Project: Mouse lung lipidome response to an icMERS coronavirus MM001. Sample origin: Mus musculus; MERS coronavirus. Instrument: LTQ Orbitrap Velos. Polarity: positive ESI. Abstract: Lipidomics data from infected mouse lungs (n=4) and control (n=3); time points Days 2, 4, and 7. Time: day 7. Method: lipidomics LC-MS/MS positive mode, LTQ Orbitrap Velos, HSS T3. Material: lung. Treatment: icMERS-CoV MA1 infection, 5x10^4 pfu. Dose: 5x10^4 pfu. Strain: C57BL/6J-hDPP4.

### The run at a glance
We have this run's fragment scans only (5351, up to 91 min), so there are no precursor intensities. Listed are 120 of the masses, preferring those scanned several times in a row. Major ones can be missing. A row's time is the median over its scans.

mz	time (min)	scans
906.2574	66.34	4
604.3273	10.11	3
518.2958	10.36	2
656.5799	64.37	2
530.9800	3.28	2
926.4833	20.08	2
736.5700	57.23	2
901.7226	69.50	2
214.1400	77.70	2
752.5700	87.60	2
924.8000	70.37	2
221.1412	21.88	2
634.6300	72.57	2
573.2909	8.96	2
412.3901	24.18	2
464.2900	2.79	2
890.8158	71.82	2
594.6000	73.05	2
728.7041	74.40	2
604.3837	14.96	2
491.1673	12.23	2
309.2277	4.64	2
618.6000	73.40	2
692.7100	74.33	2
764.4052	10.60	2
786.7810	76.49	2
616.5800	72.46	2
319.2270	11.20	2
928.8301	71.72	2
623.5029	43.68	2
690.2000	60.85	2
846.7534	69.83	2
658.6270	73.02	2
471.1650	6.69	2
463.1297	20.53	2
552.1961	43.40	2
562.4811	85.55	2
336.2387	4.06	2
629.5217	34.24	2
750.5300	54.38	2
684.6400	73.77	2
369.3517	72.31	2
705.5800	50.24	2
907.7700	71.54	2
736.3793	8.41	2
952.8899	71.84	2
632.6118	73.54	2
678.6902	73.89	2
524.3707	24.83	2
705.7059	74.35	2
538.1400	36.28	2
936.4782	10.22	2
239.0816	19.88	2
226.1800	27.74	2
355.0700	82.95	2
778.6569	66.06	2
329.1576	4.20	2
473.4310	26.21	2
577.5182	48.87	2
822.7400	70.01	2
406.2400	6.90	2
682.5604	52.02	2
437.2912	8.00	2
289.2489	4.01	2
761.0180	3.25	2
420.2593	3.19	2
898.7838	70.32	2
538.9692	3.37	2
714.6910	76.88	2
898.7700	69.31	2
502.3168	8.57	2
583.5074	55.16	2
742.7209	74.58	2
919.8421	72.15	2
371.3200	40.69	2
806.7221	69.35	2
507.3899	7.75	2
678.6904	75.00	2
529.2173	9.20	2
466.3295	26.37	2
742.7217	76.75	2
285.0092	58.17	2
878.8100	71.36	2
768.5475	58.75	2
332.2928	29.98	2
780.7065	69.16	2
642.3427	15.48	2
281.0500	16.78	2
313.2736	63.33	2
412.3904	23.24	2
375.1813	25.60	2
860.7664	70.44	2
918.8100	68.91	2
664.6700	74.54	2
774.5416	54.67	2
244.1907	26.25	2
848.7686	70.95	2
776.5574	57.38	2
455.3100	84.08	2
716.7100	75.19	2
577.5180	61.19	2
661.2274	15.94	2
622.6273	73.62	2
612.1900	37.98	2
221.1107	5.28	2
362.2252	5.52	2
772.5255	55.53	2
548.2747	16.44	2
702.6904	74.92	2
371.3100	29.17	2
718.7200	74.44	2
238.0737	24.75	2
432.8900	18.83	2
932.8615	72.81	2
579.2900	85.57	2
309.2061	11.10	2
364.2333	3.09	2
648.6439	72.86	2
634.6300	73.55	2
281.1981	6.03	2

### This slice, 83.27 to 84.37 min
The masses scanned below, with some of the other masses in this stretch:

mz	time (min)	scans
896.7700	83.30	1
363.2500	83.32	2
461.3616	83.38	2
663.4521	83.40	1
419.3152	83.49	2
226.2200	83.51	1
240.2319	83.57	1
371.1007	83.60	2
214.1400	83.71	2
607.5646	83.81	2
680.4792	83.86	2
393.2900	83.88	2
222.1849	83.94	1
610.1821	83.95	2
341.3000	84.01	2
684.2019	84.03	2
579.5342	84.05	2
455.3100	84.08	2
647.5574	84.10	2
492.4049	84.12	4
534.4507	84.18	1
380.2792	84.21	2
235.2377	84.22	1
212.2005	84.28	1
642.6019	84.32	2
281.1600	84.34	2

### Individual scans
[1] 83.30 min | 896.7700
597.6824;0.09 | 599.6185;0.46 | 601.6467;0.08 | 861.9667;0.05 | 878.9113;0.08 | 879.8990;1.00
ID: Ion formula probably C57H102NO6+. Some main peaks are unassigned, so the spectrum may be mixed.

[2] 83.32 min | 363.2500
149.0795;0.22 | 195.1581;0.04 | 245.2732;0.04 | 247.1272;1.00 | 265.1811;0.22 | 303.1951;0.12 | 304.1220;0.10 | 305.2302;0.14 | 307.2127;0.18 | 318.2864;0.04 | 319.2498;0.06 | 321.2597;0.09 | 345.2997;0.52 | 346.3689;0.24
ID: The ion is C22H35O4+. This scan alone may not settle the call. Some main peaks are unassigned, so the spectrum may be mixed.

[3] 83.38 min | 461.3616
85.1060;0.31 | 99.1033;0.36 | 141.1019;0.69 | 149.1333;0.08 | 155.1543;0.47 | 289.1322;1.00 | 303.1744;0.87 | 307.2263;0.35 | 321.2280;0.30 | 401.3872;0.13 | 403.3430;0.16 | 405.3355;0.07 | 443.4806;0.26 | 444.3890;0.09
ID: Fragments with one fitting formula: 155.1543 C9H19N2+, 149.1333 C11H17+. No confident formula. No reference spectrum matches.

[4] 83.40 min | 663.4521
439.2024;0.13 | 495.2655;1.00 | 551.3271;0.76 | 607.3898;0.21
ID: Likely Tris(2,4-di-tert-butylphenyl)phosphate, CC(C)(C)c1ccc(OP(=O)(Oc2ccc(C(C)(C)C)cc2C(C)(C)C)Oc2ccc(C(C)(C)C)cc2C(C)(C)C)c(C(C)(C)C)c1 (C42H63O4P, [M+H]+). Estimated probability 0.80.
Peaks: 439.2024 = C26H32O4P+; 495.2655 = C30H40O4P+; 551.3271 = C34H48O4P+; 607.3898 = C38H56O4P+ (loss of C4H8)
Chance of each structure for C42H63O4P [M+H]+: Tris(2,4-di-tert-butylphenyl)phosphate, CC(C)(C)c1ccc(OP(=O)(Oc2ccc(C(C)(C)C)cc2C(C)(C)C)Oc2ccc(C(C)(C)C)cc2C(C)(C)C)c(C(C)(C)C)c1, p=80%; tris(3,5-ditert-butylphenyl) phosphate, CC(C)(C)c1cc(OP(=O)(Oc2cc(C(C)(C)C)cc(C(C)(C)C)c2)Oc2cc(C(C)(C)C)cc(C(C)(C)C)c2)cc(C(C)(C)C)c1, p=4%; none of these, p=16%

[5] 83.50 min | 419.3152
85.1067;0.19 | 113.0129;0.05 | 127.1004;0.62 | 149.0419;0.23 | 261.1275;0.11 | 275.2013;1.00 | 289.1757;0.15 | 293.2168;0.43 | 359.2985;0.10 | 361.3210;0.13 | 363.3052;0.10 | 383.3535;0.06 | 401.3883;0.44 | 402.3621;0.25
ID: Ion formula probably C26H43O4+. Some main peaks are unassigned, so the spectrum may be mixed.

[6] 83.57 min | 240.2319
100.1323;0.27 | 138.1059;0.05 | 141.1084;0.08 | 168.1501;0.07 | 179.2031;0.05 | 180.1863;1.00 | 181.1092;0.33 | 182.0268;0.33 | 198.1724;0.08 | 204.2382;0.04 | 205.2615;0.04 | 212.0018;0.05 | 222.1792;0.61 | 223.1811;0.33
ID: Ion formula probably C15H30NO+. Some main peaks are unassigned, so the spectrum may be mixed.

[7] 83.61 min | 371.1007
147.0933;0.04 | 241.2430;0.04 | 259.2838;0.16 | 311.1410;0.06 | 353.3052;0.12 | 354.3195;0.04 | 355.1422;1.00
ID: Reads as siloxane background ion. This scan alone may not settle the call. Estimated probability 0.93.

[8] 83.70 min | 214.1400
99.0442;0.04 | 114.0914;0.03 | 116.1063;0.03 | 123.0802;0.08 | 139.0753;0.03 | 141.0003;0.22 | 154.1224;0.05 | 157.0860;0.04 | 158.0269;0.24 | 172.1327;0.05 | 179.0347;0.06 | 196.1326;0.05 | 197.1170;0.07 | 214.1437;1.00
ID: No confident formula. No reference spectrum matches.

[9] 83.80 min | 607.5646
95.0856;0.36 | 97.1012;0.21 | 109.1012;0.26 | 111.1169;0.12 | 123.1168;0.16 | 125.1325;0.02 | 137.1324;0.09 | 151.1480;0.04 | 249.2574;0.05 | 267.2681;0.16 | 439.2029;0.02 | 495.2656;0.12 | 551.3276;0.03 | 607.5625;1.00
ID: The ion is C39H75O4+. Estimated probability 1.00. Likely class: Glycerolipids.
Peaks: 95.0856 = C7H11+; 97.1012 = C7H13+; 109.1012 = C8H13+; 111.1169 = C8H15+; 123.1168 = C9H15+; 125.1325 = C9H17+; 137.1324 = C10H17+; 151.1480 = C11H19+; 249.2574 = C18H33+; 267.2681 = C18H35O+; 607.5625 = C39H75O4+ (precursor)

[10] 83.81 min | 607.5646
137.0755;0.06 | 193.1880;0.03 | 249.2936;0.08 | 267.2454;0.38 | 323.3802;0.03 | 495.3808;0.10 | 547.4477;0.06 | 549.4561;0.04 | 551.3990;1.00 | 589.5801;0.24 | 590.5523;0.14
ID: The ion is C39H75O4+. This scan alone may not settle the call.

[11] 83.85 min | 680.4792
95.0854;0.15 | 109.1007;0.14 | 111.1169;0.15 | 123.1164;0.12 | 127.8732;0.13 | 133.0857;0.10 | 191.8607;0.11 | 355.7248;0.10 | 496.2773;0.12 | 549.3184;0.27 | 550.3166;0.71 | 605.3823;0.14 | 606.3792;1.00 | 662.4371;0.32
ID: Fragments with one fitting formula: 123.1164 C9H15+, 111.1169 C8H15+, 109.1007 C8H13+, 95.0854 C7H11+. No confident formula. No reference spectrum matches.

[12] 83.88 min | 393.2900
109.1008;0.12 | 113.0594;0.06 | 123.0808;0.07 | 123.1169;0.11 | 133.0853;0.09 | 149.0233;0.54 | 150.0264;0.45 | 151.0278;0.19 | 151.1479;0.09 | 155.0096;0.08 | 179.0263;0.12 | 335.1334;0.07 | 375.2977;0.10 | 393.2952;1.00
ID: Fragments with one fitting formula: 151.1479 C11H19+, 123.1169 C9H15+, 123.0808 C8H11O+, 109.1008 C8H13+. No confident formula. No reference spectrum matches.

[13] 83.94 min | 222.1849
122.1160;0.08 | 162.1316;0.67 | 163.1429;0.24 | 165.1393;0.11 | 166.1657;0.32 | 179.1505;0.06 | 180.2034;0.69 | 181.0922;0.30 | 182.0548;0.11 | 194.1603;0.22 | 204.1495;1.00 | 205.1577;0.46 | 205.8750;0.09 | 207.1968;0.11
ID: The ion is C14H24NO+. Some main peaks are unassigned, so the spectrum may be mixed.

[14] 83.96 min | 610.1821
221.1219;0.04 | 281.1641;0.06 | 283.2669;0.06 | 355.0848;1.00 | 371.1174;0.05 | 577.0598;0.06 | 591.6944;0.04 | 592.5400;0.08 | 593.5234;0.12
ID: Reads as siloxane background ion. This scan alone may not settle the call. Estimated probability 0.93.

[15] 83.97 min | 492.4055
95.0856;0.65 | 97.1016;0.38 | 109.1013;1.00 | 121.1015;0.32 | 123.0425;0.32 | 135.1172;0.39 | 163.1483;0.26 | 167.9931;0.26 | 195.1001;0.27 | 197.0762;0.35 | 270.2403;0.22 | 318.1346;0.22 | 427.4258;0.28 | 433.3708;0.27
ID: Ion formula probably C30H54NO4+.

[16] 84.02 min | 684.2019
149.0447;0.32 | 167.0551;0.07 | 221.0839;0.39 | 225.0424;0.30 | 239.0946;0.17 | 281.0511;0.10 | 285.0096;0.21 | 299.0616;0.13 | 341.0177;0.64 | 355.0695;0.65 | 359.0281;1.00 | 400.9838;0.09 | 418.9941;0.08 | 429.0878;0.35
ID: Reads as siloxane background ion. Estimated probability 0.95.

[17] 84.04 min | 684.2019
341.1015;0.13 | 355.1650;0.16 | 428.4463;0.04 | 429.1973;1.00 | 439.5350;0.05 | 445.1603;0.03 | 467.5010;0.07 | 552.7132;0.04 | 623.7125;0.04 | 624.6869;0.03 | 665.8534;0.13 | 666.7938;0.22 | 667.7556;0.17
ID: Reads as siloxane background ion. This scan alone may not settle the call. Estimated probability 0.93.

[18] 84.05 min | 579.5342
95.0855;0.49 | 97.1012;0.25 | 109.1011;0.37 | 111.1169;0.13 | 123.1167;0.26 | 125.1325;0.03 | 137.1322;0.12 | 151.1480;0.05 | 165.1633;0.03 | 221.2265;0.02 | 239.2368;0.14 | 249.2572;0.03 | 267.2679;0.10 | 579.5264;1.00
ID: Candidate ion formulas, none certain: C37H71O4+, score 0.80. Under C37H71O4+: assigned ions: 267.2679 C18H35O+, 249.2572 C18H33+, 239.2368 C16H31O+, 221.2265 C16H29+, 165.1633 C12H21+, 151.1480 C11H19+, 137.1322 C10H17+, 125.1325 C9H17+, 123.1167 C9H15+, 111.1169 C8H15+, 109.1011 C8H13+, 97.1012 C7H13+, 95.0855 C7H11+. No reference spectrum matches. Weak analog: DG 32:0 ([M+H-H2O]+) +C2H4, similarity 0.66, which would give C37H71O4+.

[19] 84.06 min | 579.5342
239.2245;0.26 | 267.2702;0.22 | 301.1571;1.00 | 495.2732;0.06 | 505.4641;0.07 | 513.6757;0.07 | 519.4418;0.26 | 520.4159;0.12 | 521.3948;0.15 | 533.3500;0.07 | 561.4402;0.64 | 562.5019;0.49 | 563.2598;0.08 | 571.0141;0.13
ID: The ion is C37H71O4+. This scan alone may not settle the call.

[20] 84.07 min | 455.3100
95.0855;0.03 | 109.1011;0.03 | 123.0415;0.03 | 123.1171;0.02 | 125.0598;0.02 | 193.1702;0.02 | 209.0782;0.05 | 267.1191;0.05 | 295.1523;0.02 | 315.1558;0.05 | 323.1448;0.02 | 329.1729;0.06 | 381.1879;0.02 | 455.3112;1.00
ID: Fragments with one fitting formula: 123.1171 C9H15+, 109.1011 C8H13+, 95.0855 C7H11+. No confident formula. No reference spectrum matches.

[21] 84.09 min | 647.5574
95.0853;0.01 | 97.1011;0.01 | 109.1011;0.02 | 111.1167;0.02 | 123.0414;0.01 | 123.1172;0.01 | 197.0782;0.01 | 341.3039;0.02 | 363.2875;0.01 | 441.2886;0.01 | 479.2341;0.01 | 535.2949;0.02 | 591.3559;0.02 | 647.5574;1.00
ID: The ion is C39H76NaO5+. Estimated probability 0.99.
Peaks: 95.0853 = C7H11+; 97.1011 = C7H13+; 109.1011 = C8H13+; 111.1167 = C8H15+; 123.0414 = C5H8NaO2+; 123.1172 = C9H15+; 197.0782 = C8H14NaO4+; 341.3039 = C21H41O3+; 363.2875 = C21H40NaO3+; 647.5574 = C39H76NaO5+ (precursor)

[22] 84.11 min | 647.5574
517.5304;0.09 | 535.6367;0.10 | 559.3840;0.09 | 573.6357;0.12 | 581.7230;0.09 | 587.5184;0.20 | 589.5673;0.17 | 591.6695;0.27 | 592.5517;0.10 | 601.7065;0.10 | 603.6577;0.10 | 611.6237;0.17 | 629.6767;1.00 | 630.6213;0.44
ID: The ion is C39H76NaO5+. This scan alone may not settle the call.

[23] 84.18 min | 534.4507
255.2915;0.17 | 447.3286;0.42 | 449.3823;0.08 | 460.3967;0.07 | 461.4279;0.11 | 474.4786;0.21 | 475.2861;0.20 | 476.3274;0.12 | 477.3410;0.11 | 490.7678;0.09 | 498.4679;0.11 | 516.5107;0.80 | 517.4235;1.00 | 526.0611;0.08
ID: Ion formula probably C33H60NO4+.

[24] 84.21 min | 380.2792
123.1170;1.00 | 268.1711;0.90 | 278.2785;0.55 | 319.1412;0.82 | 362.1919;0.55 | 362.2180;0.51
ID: Ion formula probably C22H38NO4+.

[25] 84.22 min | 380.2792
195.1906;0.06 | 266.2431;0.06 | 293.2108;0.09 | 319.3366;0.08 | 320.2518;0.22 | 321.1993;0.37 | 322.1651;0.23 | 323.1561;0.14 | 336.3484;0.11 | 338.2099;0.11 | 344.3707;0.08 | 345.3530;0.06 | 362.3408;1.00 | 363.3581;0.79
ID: Ion formula probably C22H38NO4+. Some main peaks are unassigned, so the spectrum may be mixed.

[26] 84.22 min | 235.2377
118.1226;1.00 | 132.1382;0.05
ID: The ion is C12H31N2O2+. This scan alone may not settle the call. Estimated probability 0.95.
Peaks: 118.1226 = C6H16NO+; 132.1382 = C7H18NO+

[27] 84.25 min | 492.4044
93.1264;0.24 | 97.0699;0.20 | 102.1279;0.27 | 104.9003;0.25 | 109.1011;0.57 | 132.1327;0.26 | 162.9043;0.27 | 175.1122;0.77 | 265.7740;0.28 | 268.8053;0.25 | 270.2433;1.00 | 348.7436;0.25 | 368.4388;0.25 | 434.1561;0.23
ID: Ion formula probably C30H54NO4+. Estimated probability 0.70.
Peaks: 102.1279 = C6H16N+; 109.1011 = C8H13+; 175.1122 = C12H15O+; 270.2433 = C16H32NO2+

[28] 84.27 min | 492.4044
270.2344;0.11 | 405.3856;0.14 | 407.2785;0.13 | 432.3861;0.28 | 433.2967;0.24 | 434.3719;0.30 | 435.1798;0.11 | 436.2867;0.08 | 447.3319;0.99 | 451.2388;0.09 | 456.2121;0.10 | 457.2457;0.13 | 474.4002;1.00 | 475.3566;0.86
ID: Ion formula probably C30H54NO4+. This scan alone may not settle the call.

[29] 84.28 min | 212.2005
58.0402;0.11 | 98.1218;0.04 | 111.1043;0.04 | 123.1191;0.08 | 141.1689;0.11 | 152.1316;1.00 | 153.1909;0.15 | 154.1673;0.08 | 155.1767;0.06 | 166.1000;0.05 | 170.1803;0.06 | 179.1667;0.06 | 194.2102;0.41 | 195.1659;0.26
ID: Ion formula probably C13H26NO+. Some main peaks are unassigned, so the spectrum may be mixed.

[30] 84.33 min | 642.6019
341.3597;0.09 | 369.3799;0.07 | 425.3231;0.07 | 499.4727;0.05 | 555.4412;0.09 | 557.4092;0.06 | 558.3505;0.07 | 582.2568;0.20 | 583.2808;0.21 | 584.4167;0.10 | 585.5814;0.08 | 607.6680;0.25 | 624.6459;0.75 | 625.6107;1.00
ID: Ion formula probably C39H80NO5+.

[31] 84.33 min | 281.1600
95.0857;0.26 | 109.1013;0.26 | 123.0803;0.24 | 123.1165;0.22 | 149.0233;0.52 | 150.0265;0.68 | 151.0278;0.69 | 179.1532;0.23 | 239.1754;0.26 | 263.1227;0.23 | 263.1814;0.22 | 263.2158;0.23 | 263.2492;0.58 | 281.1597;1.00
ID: No confident formula. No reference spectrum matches.

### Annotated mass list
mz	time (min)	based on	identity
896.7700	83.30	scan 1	tentatively C57H102NO6+ (the spectrum may be mixed)
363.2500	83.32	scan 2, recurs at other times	probably C22H35O4+ (the spectrum may be mixed) (perhaps background, or a peak's tail)
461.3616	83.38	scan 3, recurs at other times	not assigned (perhaps background, or a peak's tail)
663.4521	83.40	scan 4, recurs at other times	likely Tris(2,4-di-tert-butylphenyl)phosphate, C42H63O4P [M+H]+, usually a lab contaminant (perhaps background, or a peak's tail)
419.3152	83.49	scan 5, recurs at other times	tentatively C26H43O4+ (the spectrum may be mixed) (perhaps background, or a peak's tail)
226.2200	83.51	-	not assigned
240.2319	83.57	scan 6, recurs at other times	tentatively C15H30NO+ (the spectrum may be mixed) (perhaps background, or a peak's tail)
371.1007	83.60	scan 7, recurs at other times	probably a siloxane background ion (perhaps background, or a peak's tail)
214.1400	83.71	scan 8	not assigned
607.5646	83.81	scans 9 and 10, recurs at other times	C39H75O4+ (perhaps background, or a peak's tail)
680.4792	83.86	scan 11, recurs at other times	not assigned (perhaps background, or a peak's tail)
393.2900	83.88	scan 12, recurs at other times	not assigned (perhaps background, or a peak's tail)
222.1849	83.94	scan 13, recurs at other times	probably C14H24NO+ (the spectrum may be mixed) (perhaps background, or a peak's tail)
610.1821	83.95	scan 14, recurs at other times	probably a siloxane background ion (perhaps background, or a peak's tail)
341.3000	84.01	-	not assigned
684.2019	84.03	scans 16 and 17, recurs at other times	probably a siloxane background ion (perhaps background, or a peak's tail)
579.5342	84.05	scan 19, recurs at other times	probably C37H71O4+ (perhaps background, or a peak's tail)
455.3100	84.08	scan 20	not assigned
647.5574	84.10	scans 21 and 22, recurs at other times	C39H76NaO5+ (perhaps background, or a peak's tail)
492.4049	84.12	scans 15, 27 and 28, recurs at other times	tentatively C30H54NO4+ (perhaps background, or a peak's tail)
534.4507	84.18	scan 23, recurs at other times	tentatively C33H60NO4+ (perhaps background, or a peak's tail)
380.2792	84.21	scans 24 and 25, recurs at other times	tentatively C22H38NO4+ (perhaps background, or a peak's tail)
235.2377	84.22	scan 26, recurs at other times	probably C12H31N2O2+ (perhaps background, or a peak's tail)
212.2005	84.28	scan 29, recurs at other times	tentatively C13H26NO+ (the spectrum may be mixed) (perhaps background, or a peak's tail)
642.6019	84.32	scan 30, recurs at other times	tentatively C39H80NO5+ (perhaps background, or a peak's tail)
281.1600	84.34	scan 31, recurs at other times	not assigned (perhaps background, or a peak's tail)